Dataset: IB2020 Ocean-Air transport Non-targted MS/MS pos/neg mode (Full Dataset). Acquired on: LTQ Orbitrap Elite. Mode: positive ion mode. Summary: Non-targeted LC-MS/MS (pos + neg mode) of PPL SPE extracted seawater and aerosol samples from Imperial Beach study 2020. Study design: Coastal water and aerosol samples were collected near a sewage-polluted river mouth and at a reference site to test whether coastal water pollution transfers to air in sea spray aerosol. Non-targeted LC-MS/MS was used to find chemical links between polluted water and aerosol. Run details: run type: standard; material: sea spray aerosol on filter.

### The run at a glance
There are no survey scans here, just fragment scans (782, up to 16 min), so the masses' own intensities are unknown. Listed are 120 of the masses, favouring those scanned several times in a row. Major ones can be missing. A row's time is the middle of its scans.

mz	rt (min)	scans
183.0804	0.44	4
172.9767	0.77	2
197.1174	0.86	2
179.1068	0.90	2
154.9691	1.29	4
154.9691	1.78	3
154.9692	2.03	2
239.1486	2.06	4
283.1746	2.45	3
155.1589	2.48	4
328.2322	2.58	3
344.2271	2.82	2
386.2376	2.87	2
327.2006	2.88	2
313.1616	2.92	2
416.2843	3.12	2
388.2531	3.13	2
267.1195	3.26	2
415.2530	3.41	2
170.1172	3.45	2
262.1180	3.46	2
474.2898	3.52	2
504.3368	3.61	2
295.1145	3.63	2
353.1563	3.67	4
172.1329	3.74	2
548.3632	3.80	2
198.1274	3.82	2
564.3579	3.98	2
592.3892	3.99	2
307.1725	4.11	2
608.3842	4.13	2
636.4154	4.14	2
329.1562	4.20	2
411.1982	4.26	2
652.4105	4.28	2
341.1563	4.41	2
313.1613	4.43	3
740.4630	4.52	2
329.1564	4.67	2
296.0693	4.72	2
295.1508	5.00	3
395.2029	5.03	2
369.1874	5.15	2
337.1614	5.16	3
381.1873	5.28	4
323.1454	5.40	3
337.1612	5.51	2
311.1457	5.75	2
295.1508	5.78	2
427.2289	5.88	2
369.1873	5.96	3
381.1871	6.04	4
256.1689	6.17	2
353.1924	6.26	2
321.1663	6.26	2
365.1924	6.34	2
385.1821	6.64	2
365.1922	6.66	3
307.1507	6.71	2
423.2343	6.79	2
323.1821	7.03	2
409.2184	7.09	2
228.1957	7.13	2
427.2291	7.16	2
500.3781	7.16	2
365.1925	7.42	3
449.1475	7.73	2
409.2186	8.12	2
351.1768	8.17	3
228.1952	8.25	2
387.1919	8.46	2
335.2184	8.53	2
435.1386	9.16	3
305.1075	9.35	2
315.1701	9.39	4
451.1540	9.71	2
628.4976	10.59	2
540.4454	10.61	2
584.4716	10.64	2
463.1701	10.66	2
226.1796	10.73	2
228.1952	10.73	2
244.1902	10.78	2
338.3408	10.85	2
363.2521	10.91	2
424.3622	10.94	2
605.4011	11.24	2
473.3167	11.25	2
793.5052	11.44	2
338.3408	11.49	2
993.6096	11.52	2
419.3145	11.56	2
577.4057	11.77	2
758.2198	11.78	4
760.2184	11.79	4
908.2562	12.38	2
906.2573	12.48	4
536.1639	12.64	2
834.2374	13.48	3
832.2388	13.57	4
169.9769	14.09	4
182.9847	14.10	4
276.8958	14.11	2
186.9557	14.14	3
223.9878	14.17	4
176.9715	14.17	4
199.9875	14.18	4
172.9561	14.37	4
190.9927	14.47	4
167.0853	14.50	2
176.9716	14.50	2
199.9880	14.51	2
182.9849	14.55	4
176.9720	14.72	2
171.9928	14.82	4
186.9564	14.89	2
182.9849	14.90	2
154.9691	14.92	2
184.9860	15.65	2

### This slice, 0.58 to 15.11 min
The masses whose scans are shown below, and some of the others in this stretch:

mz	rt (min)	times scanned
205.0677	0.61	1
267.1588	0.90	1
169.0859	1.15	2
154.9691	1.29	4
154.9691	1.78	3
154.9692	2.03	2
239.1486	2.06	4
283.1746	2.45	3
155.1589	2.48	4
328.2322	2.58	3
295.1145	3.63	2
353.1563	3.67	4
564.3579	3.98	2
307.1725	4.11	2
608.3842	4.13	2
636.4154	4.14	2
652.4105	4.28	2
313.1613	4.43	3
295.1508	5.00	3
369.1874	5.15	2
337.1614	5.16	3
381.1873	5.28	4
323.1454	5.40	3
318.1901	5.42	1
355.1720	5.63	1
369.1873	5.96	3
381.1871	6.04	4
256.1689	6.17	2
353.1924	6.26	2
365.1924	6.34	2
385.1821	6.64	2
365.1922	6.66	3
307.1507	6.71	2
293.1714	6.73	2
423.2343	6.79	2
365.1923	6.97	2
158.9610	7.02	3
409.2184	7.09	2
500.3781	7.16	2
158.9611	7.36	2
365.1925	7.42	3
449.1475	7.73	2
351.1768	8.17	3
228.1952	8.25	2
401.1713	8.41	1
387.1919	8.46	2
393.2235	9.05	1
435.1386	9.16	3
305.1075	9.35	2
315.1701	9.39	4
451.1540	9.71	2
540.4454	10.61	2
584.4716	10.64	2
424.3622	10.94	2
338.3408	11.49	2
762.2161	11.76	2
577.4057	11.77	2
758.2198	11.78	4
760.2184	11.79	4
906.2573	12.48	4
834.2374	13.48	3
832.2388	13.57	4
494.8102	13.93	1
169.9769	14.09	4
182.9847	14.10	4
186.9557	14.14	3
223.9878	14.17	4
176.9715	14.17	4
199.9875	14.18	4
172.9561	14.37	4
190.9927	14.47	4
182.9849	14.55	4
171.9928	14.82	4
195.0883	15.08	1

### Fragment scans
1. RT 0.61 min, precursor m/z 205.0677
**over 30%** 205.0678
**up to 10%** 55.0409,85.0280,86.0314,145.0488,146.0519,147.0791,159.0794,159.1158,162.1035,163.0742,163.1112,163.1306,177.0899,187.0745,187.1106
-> Ion formula probably C6H14NaO6+. The call may need more than this one scan.

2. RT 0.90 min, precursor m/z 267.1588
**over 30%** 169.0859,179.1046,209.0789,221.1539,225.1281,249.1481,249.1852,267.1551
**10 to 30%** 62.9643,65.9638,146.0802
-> Ion formula probably C15H23O4+.

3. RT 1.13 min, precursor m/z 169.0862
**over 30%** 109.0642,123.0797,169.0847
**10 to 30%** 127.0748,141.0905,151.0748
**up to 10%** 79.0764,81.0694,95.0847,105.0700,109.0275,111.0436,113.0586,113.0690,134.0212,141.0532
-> Ion C9H13O3+, likely [M+H]+ of C9H12O3; structure open.
Fragment ions: 169.0847: C9H13O3+ (precursor); 151.0748: C9H11O2+ (H2O lost); 141.0905: C8H13O2+ (CO lost); 141.0532: C7H9O3+ (C2H4 lost); 127.0748: C7H11O2+ (C2H2O lost); 123.0797: C8H11O+ (CH2O2 lost); 113.0586: C6H9O2+ (C3H4O lost); 111.0436: C6H7O2+ (C3H6O lost); 109.0642: C7H9O+ (C2H4O2 lost); 109.0275: C6H5O2+ (C3H8O lost); 105.0700: C8H9+ (CH2O2 + H2O lost); 95.0847: C7H11+ (C2H2O3 lost); 81.0694: C6H9+ (C3H4O3 lost)
Chance of each structure for C9H12O3 [M+H]+: 3-methyl-2-(3-oxobutyl)-2H-furan-5-one, CC(=O)CCC1OC(=O)C=C1C 0.13; 3,5-dimethyl-5-(2-oxopropyl)furan-2-one, CC(=O)CC1(C)C=C(C)C(=O)O1 0.04; 8-oxaspiro[4.5]decane-7,9-dione, O=C1CC2(CCCC2)CC(=O)O1 0.03; not listed 0.80

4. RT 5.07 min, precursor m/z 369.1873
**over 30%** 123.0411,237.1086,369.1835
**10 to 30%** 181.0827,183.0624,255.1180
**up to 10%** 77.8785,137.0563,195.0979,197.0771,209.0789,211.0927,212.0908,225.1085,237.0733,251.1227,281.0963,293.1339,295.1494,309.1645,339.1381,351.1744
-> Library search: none. Tentative formulas, best first: C17H30NaO7+, score 0.44.

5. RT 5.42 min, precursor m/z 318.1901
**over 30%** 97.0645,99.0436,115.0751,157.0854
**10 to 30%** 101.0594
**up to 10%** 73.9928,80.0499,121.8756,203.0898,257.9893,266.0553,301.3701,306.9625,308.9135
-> Ion C15H28NO6+, likely [M+NH4]+ of C15H24O6; structure open.
Fragment ions: 203.0898: C9H15O5+; 157.0854: C8H13O3+; 115.0751: C6H11O2+; 101.0594: C5H9O2+; 99.0436: C5H7O2+; 97.0645: C6H9O+

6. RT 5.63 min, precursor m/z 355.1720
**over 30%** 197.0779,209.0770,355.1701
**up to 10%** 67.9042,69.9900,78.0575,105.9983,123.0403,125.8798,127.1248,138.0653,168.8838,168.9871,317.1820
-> Ion formula probably C16H28NaO7+. This ion alone may not settle the call.
Fragment ions: 355.1701: C16H28NaO7+ (precursor); 209.0770: C9H14NaO4+; 197.0779: C8H14NaO4+; 123.0403: C5H8NaO2+

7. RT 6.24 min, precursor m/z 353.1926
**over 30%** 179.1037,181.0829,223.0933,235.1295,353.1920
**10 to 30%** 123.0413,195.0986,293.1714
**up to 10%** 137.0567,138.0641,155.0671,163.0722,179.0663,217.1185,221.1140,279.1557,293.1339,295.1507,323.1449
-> Ion C17H30NaO6+, likely [M+Na]+ of C17H30O6; structure open.
Fragment ions: 353.1920: C17H30NaO6+ (precursor); 295.1507: C14H24NaO5+ (C3H6O lost); 293.1714: C15H26NaO4+ (C2H4O2 lost); 279.1557: C14H24NaO4+ (C3H6O2 lost); 235.1295: C12H20NaO3+; 223.0933: C10H16NaO4+; 221.1140: C11H18NaO3+; 195.0986: C9H16NaO3+; 181.0829: C8H14NaO3+; 179.1037: C9H16NaO2+; 163.0722: C8H12NaO2+; 137.0567: C6H10NaO2+; 123.0413: C5H8NaO2+

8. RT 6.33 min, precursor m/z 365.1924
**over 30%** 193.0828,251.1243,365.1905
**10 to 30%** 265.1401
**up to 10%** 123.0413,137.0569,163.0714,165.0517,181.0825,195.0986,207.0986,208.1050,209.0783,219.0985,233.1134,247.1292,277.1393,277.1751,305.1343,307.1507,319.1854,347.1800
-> Ion formula probably C18H30NaO6+.
Fragment ions: 365.1905: C18H30NaO6+ (precursor); 307.1507: C15H24NaO5+ (C3H6O lost); 305.1343: C15H22NaO5+ (C3H8O lost); 277.1393: C14H22NaO4+ (C4H8O2 lost); 265.1401: C13H22NaO4+; 251.1243: C12H20NaO4+; 247.1292: C13H20NaO3+; 233.1134: C12H18NaO3+; 209.0783: C9H14NaO4+; 207.0986: C10H16NaO3+; 195.0986: C9H16NaO3+; 193.0828: C9H14NaO3+; 181.0825: C8H14NaO3+; 165.0517: C7H10NaO3+; 163.0714: C8H12NaO2+; 137.0569: C6H10NaO2+; 123.0413: C5H8NaO2+

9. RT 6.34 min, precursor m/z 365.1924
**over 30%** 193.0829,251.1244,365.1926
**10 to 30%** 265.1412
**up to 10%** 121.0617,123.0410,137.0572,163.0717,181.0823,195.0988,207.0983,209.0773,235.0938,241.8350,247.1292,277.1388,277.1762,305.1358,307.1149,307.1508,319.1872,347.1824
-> Ion formula probably C18H30NaO6+.
Fragment ions: 365.1926: C18H30NaO6+ (precursor); 347.1824: C18H28NaO5+ (H2O lost); 319.1872: C17H28NaO4+ (CH2O2 lost); 307.1508: C15H24NaO5+ (C3H6O lost); 307.1149: C14H20NaO6+ (C4H10 lost); 277.1762: C15H26NaO3+ (C3H4O3 lost); 251.1244: C12H20NaO4+; 247.1292: C13H20NaO3+; 235.0938: C11H16NaO4+; 209.0773: C9H14NaO4+; 207.0983: C10H16NaO3+; 195.0988: C9H16NaO3+; 193.0829: C9H14NaO3+; 181.0823: C8H14NaO3+; 163.0717: C8H12NaO2+; 137.0572: C6H10NaO2+; 123.0410: C5H8NaO2+; 121.0617: C6H10NaO+

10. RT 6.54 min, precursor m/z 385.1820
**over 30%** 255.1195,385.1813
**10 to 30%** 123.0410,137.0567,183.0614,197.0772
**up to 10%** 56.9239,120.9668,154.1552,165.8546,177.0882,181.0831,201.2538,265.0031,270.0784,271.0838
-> Ion C17H30NaO8+, likely [M+Na]+ of C17H30O8; structure open.
Fragment ions: 385.1813: C17H30NaO8+ (precursor); 255.1195: C11H20NaO5+; 197.0772: C8H14NaO4+; 183.0614: C7H12NaO4+; 181.0831: C8H14NaO3+; 177.0882: C9H14NaO2+; 137.0567: C6H10NaO2+; 123.0410: C5H8NaO2+

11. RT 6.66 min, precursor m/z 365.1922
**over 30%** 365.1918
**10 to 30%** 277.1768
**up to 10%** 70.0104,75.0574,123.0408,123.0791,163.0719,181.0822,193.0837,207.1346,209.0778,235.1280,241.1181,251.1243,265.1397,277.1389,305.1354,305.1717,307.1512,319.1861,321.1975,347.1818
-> Ion C18H30NaO6+, likely [M+Na]+ of C18H30O6; structure open.
Fragment ions: 365.1918: C18H30NaO6+ (precursor); 347.1818: C18H28NaO5+ (H2O lost); 319.1861: C17H28NaO4+ (CH2O2 lost); 307.1512: C15H24NaO5+ (C3H6O lost); 305.1717: C16H26NaO4+ (C2H4O2 lost); 305.1354: C15H22NaO5+ (C3H8O lost); 277.1768: C15H26NaO3+ (C3H4O3 lost); 277.1389: C14H22NaO4+ (C4H8O2 lost); 265.1397: C13H22NaO4+; 251.1243: C12H20NaO4+; 209.0778: C9H14NaO4+; 207.1346: C11H20NaO2+; 193.0837: C9H14NaO3+; 181.0822: C8H14NaO3+; 163.0719: C8H12NaO2+; 123.0791: C8H11O+; 123.0408: C5H8NaO2+

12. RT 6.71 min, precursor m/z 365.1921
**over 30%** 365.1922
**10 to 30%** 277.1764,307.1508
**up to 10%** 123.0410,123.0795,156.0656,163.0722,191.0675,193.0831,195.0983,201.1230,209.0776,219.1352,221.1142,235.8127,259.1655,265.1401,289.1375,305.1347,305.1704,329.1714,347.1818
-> Ion C18H30NaO6+, likely [M+Na]+ of C18H30O6; structure open.
Fragment ions: 365.1922: C18H30NaO6+ (precursor); 347.1818: C18H28NaO5+ (H2O lost); 307.1508: C15H24NaO5+ (C3H6O lost); 305.1704: C16H26NaO4+ (C2H4O2 lost); 305.1347: C15H22NaO5+ (C3H8O lost); 277.1764: C15H26NaO3+ (C3H4O3 lost); 265.1401: C13H22NaO4+; 259.1655: C15H24NaO2+; 221.1142: C11H18NaO3+; 219.1352: C12H20NaO2+; 209.0776: C9H14NaO4+; 195.0983: C9H16NaO3+; 193.0831: C9H14NaO3+; 191.0675: C9H12NaO3+; 163.0722: C8H12NaO2+; 123.0795: C8H11O+; 123.0410: C5H8NaO2+

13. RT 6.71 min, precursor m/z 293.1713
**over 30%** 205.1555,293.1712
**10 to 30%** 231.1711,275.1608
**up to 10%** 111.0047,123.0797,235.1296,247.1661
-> Ion C15H26NaO4+, likely [M+Na]+ of C15H26O4; structure open.
Fragment ions: 293.1712: C15H26NaO4+ (precursor); 275.1608: C15H24NaO3+ (H2O lost); 247.1661: C14H24NaO2+ (CH2O2 lost); 231.1711: C14H24NaO+ (CH2O3 lost); 205.1555: C12H22NaO+ (C3H4O3 lost); 123.0797: C8H11O+; 111.0047: C3H4NaO3+

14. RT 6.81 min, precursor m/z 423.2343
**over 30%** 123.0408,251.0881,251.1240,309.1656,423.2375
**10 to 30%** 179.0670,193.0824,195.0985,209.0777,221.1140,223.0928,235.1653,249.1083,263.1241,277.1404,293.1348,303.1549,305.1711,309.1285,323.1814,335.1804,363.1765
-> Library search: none. Tentative formulas, best first: C21H36NaO7+, score 0.26.

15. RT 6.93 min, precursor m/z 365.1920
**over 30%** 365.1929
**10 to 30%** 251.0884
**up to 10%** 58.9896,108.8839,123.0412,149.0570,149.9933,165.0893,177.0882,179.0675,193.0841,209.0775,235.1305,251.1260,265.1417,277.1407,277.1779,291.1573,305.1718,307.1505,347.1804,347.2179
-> Ion C18H30NaO6+, likely [M+Na]+ of C18H30O6; structure open.
Fragment ions: 365.1929: C18H30NaO6+ (precursor); 347.1804: C18H28NaO5+ (H2O lost); 307.1505: C15H24NaO5+ (C3H6O lost); 305.1718: C16H26NaO4+ (C2H4O2 lost); 291.1573: C17H23O4+; 277.1779: C17H25O3+; 277.1407: C14H22NaO4+ (C4H8O2 lost); 265.1417: C15H21O4+; 251.1260: C14H19O4+; 251.0884: C11H16NaO5+; 209.0775: C9H14NaO4+; 193.0841: C11H13O3+; 179.0675: C8H12NaO3+; 177.0882: C9H14NaO2+; 149.0570: C7H10NaO2+; 123.0412: C5H8NaO2+

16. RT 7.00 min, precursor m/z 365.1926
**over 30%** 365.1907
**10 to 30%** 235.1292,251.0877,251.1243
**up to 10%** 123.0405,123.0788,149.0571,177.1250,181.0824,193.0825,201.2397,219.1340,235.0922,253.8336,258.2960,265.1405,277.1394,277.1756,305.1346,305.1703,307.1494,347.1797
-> Ion C18H30NaO6+, likely [M+Na]+ of C18H30O6; structure open.
Fragment ions: 365.1907: C18H30NaO6+ (precursor); 307.1494: C15H24NaO5+ (C3H6O lost); 305.1703: C16H26NaO4+ (C2H4O2 lost); 305.1346: C15H22NaO5+ (C3H8O lost); 277.1756: C15H26NaO3+ (C3H4O3 lost); 277.1394: C14H22NaO4+ (C4H8O2 lost); 265.1405: C13H22NaO4+; 251.1243: C12H20NaO4+; 251.0877: C11H16NaO5+; 235.1292: C12H20NaO3+; 235.0922: C11H16NaO4+; 219.1340: C12H20NaO2+; 193.0825: C9H14NaO3+; 181.0824: C8H14NaO3+; 177.1250: C10H18NaO+; 149.0571: C7H10NaO2+; 123.0405: C5H8NaO2+

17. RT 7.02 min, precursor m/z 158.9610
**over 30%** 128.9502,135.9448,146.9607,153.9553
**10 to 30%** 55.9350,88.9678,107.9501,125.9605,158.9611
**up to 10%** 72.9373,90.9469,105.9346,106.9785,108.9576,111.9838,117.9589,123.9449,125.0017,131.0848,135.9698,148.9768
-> Reads as inorganic or metal-containing ion.

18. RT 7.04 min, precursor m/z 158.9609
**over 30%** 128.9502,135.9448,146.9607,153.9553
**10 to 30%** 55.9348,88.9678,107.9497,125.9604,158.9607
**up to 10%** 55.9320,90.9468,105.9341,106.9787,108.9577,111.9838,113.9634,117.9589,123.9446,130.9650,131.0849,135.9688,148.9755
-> Reads as inorganic or metal-containing ion.

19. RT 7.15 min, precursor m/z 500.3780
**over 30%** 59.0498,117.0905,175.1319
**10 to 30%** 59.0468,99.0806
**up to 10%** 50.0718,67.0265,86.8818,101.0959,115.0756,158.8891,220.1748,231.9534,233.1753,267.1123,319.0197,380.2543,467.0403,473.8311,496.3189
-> Tentatively PPG (8), CC(O)COC(C)COC(C)COC(C)COC(C)COC(C)COC(C)COC(C)CO or a related isomer (C24H50O9, [M+NH4]+). This scan alone may not settle the call.
Fragment ions: 175.1319: C9H19O3+; 117.0905: C6H13O2+; 115.0756: C6H11O2+; 101.0959: C6H13O+; 99.0806: C6H11O+; 59.0498: C3H7O+
Chance of each structure for C24H50O9 [M+NH4]+: PPG (8), CC(O)COC(C)COC(C)COC(C)COC(C)COC(C)COC(C)COC(C)CO 0.17; CC(O)COC(C)COC(C)COC(C)COCC(C)OCC(C)OCC(C)OCC(C)O 0.03; not listed 0.80

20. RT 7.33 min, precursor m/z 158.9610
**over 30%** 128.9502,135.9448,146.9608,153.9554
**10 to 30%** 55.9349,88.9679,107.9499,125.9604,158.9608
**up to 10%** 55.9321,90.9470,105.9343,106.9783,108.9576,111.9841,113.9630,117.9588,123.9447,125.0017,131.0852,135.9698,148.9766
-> Reads as inorganic or metal-containing ion.

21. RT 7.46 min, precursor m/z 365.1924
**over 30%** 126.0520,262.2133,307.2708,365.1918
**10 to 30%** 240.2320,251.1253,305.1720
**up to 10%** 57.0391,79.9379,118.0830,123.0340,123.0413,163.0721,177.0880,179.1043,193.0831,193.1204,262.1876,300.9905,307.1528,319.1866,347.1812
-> Ion formula probably C18H30NaO6+. This scan alone may not settle the call.

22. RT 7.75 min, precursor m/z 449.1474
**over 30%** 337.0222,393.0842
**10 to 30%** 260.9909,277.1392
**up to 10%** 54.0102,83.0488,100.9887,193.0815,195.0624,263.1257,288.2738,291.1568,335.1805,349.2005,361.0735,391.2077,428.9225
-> Ion formula probably C19H31O8P2+.
Fragment ions: 393.0842: C15H23O8P2+ (C4H8 lost); 361.0735: C18H19O4P2+; 337.0222: C11H15O8P2+; 263.1257: C15H19O4+; 260.9909: C5H11O8P2+; 83.0488: C5H7O+
Chance of each structure for C19H30O8P2 [M+H]+: CC(C)(C)c1ccc(OP2(=O)OCC3(COP(=O)(O)OC3)CO2)c(C(C)(C)C)c1 0.51; not listed 0.49

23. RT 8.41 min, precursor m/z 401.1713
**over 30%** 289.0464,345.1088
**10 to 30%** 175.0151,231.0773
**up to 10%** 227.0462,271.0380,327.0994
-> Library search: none. Tentative formulas, best first: C19H30O7P+, score 0.61; C24H26NaO4+, score 0.22. If right, neutral C19H29O7P, [M+H]+. If C19H30O7P+: assigned ions: 345.1088 C15H22O7P+, 289.0464 C11H14O7P+, 231.0773 C10H16O4P+, 227.0462 C10H12O4P+, 175.0151 C6H8O4P+. Precursor loses C4H8 to 345.1088.

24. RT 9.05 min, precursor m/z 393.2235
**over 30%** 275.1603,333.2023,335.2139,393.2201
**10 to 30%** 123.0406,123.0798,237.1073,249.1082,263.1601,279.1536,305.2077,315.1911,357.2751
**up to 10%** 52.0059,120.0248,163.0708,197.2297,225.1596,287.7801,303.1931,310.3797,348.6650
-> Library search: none. No formula scored well. Precursor loses C2H4O2 to 333.2023. Fragments with one fitting formula: 123.0798 C8H11O+.

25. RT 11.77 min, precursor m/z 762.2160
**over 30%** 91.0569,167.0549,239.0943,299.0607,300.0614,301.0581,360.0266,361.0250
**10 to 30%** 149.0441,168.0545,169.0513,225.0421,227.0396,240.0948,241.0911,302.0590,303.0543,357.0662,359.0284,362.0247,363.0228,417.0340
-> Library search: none. No formula scored well. Fragments with one fitting formula: 168.0545 C10H6N3+, 149.0441 C5H9O5+.

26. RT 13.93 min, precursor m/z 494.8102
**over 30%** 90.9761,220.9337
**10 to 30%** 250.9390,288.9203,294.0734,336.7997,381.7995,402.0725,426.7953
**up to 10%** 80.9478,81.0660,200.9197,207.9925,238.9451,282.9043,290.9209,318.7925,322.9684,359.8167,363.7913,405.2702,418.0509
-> Reads as inorganic or metal-containing ion.

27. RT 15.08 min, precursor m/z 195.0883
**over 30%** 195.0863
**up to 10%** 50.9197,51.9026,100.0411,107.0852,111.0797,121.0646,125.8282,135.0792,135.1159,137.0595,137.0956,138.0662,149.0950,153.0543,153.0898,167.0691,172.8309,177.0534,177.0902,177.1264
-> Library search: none. No formula scored well. Fragments with one fitting formula: 153.0543 C8H9O3+, 149.0950 C10H13O+, 137.0956 C9H13O+, 137.0595 C8H9O2+, 121.0646 C8H9O+.

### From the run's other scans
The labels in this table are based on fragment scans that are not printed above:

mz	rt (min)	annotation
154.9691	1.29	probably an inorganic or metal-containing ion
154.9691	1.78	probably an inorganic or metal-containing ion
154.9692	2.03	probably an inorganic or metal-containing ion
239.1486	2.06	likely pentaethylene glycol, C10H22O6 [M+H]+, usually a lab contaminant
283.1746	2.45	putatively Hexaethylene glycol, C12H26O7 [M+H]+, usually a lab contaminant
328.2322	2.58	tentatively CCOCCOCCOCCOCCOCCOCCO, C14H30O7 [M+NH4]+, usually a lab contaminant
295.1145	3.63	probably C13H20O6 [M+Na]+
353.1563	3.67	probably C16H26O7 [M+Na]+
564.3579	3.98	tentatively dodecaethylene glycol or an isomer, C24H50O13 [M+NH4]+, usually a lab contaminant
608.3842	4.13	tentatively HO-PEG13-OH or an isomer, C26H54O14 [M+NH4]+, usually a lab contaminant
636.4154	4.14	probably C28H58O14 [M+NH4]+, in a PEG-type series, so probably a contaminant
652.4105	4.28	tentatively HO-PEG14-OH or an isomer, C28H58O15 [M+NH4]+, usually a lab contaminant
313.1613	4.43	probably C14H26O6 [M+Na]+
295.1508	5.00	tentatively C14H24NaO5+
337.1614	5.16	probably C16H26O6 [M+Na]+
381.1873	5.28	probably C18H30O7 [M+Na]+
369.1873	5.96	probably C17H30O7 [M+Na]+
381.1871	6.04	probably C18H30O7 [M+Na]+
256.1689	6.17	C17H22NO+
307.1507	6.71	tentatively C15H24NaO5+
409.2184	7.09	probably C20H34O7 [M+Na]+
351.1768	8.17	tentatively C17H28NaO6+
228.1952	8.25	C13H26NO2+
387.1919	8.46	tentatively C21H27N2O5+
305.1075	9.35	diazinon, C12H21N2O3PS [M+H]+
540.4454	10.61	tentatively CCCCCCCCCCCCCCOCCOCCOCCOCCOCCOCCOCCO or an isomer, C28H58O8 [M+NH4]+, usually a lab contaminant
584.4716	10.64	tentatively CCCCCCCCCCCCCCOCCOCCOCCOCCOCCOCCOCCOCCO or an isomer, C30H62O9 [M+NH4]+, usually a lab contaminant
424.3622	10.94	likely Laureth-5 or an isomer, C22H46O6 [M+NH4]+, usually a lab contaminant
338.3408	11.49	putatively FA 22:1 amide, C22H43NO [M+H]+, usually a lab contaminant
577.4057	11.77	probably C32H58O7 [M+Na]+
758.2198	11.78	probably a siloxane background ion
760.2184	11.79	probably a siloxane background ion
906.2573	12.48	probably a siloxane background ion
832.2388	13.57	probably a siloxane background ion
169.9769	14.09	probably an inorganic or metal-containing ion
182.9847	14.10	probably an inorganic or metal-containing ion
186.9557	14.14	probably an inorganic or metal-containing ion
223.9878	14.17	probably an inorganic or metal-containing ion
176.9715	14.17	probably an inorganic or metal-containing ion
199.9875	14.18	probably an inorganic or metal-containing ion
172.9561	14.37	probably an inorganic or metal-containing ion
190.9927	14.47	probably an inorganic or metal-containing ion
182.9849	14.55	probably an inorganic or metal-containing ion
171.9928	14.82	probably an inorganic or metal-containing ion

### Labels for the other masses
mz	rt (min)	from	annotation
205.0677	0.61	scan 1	tentatively C6H14NaO6+
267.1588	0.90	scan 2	tentatively C15H23O4+
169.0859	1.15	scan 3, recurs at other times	probably C9H12O3 [M+H]+ (perhaps background, or a peak's tail)
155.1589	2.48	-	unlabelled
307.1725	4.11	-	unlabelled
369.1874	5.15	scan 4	unlabelled
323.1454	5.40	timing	probably [M+Na]+ of the molecule that gives 318.1901 (C15H24O6)
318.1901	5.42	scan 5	probably C15H24O6 [M+NH4]+
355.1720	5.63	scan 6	tentatively C16H28NaO7+
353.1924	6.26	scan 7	probably C17H30O6 [M+Na]+
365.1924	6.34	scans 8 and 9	tentatively C18H30NaO6+
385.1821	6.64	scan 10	probably C17H30O8 [M+Na]+
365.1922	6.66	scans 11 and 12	probably C18H30O6 [M+Na]+
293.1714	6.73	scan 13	probably C15H26O4 [M+Na]+
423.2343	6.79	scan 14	unlabelled
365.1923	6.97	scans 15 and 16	probably C18H30O6 [M+Na]+
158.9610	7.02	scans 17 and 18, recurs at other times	probably an inorganic or metal-containing ion (perhaps background, or a peak's tail)
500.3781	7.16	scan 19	tentatively PPG (8) or an isomer, C24H50O9 [M+NH4]+, usually a lab contaminant
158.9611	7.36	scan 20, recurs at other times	probably an inorganic or metal-containing ion (perhaps background, or a peak's tail)
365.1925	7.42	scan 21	tentatively C18H30NaO6+
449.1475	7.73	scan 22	tentatively C19H31O8P2+
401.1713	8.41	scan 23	unlabelled
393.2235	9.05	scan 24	unlabelled
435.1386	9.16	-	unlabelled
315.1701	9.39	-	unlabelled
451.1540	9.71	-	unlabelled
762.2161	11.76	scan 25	unlabelled
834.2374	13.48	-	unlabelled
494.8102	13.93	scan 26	probably an inorganic or metal-containing ion
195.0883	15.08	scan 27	unlabelled

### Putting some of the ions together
- At 5.42 min, 2 masses probably come from one molecule, C15H24O6: 318.1901 [M+NH4]+ and 323.1454 [M+Na]+.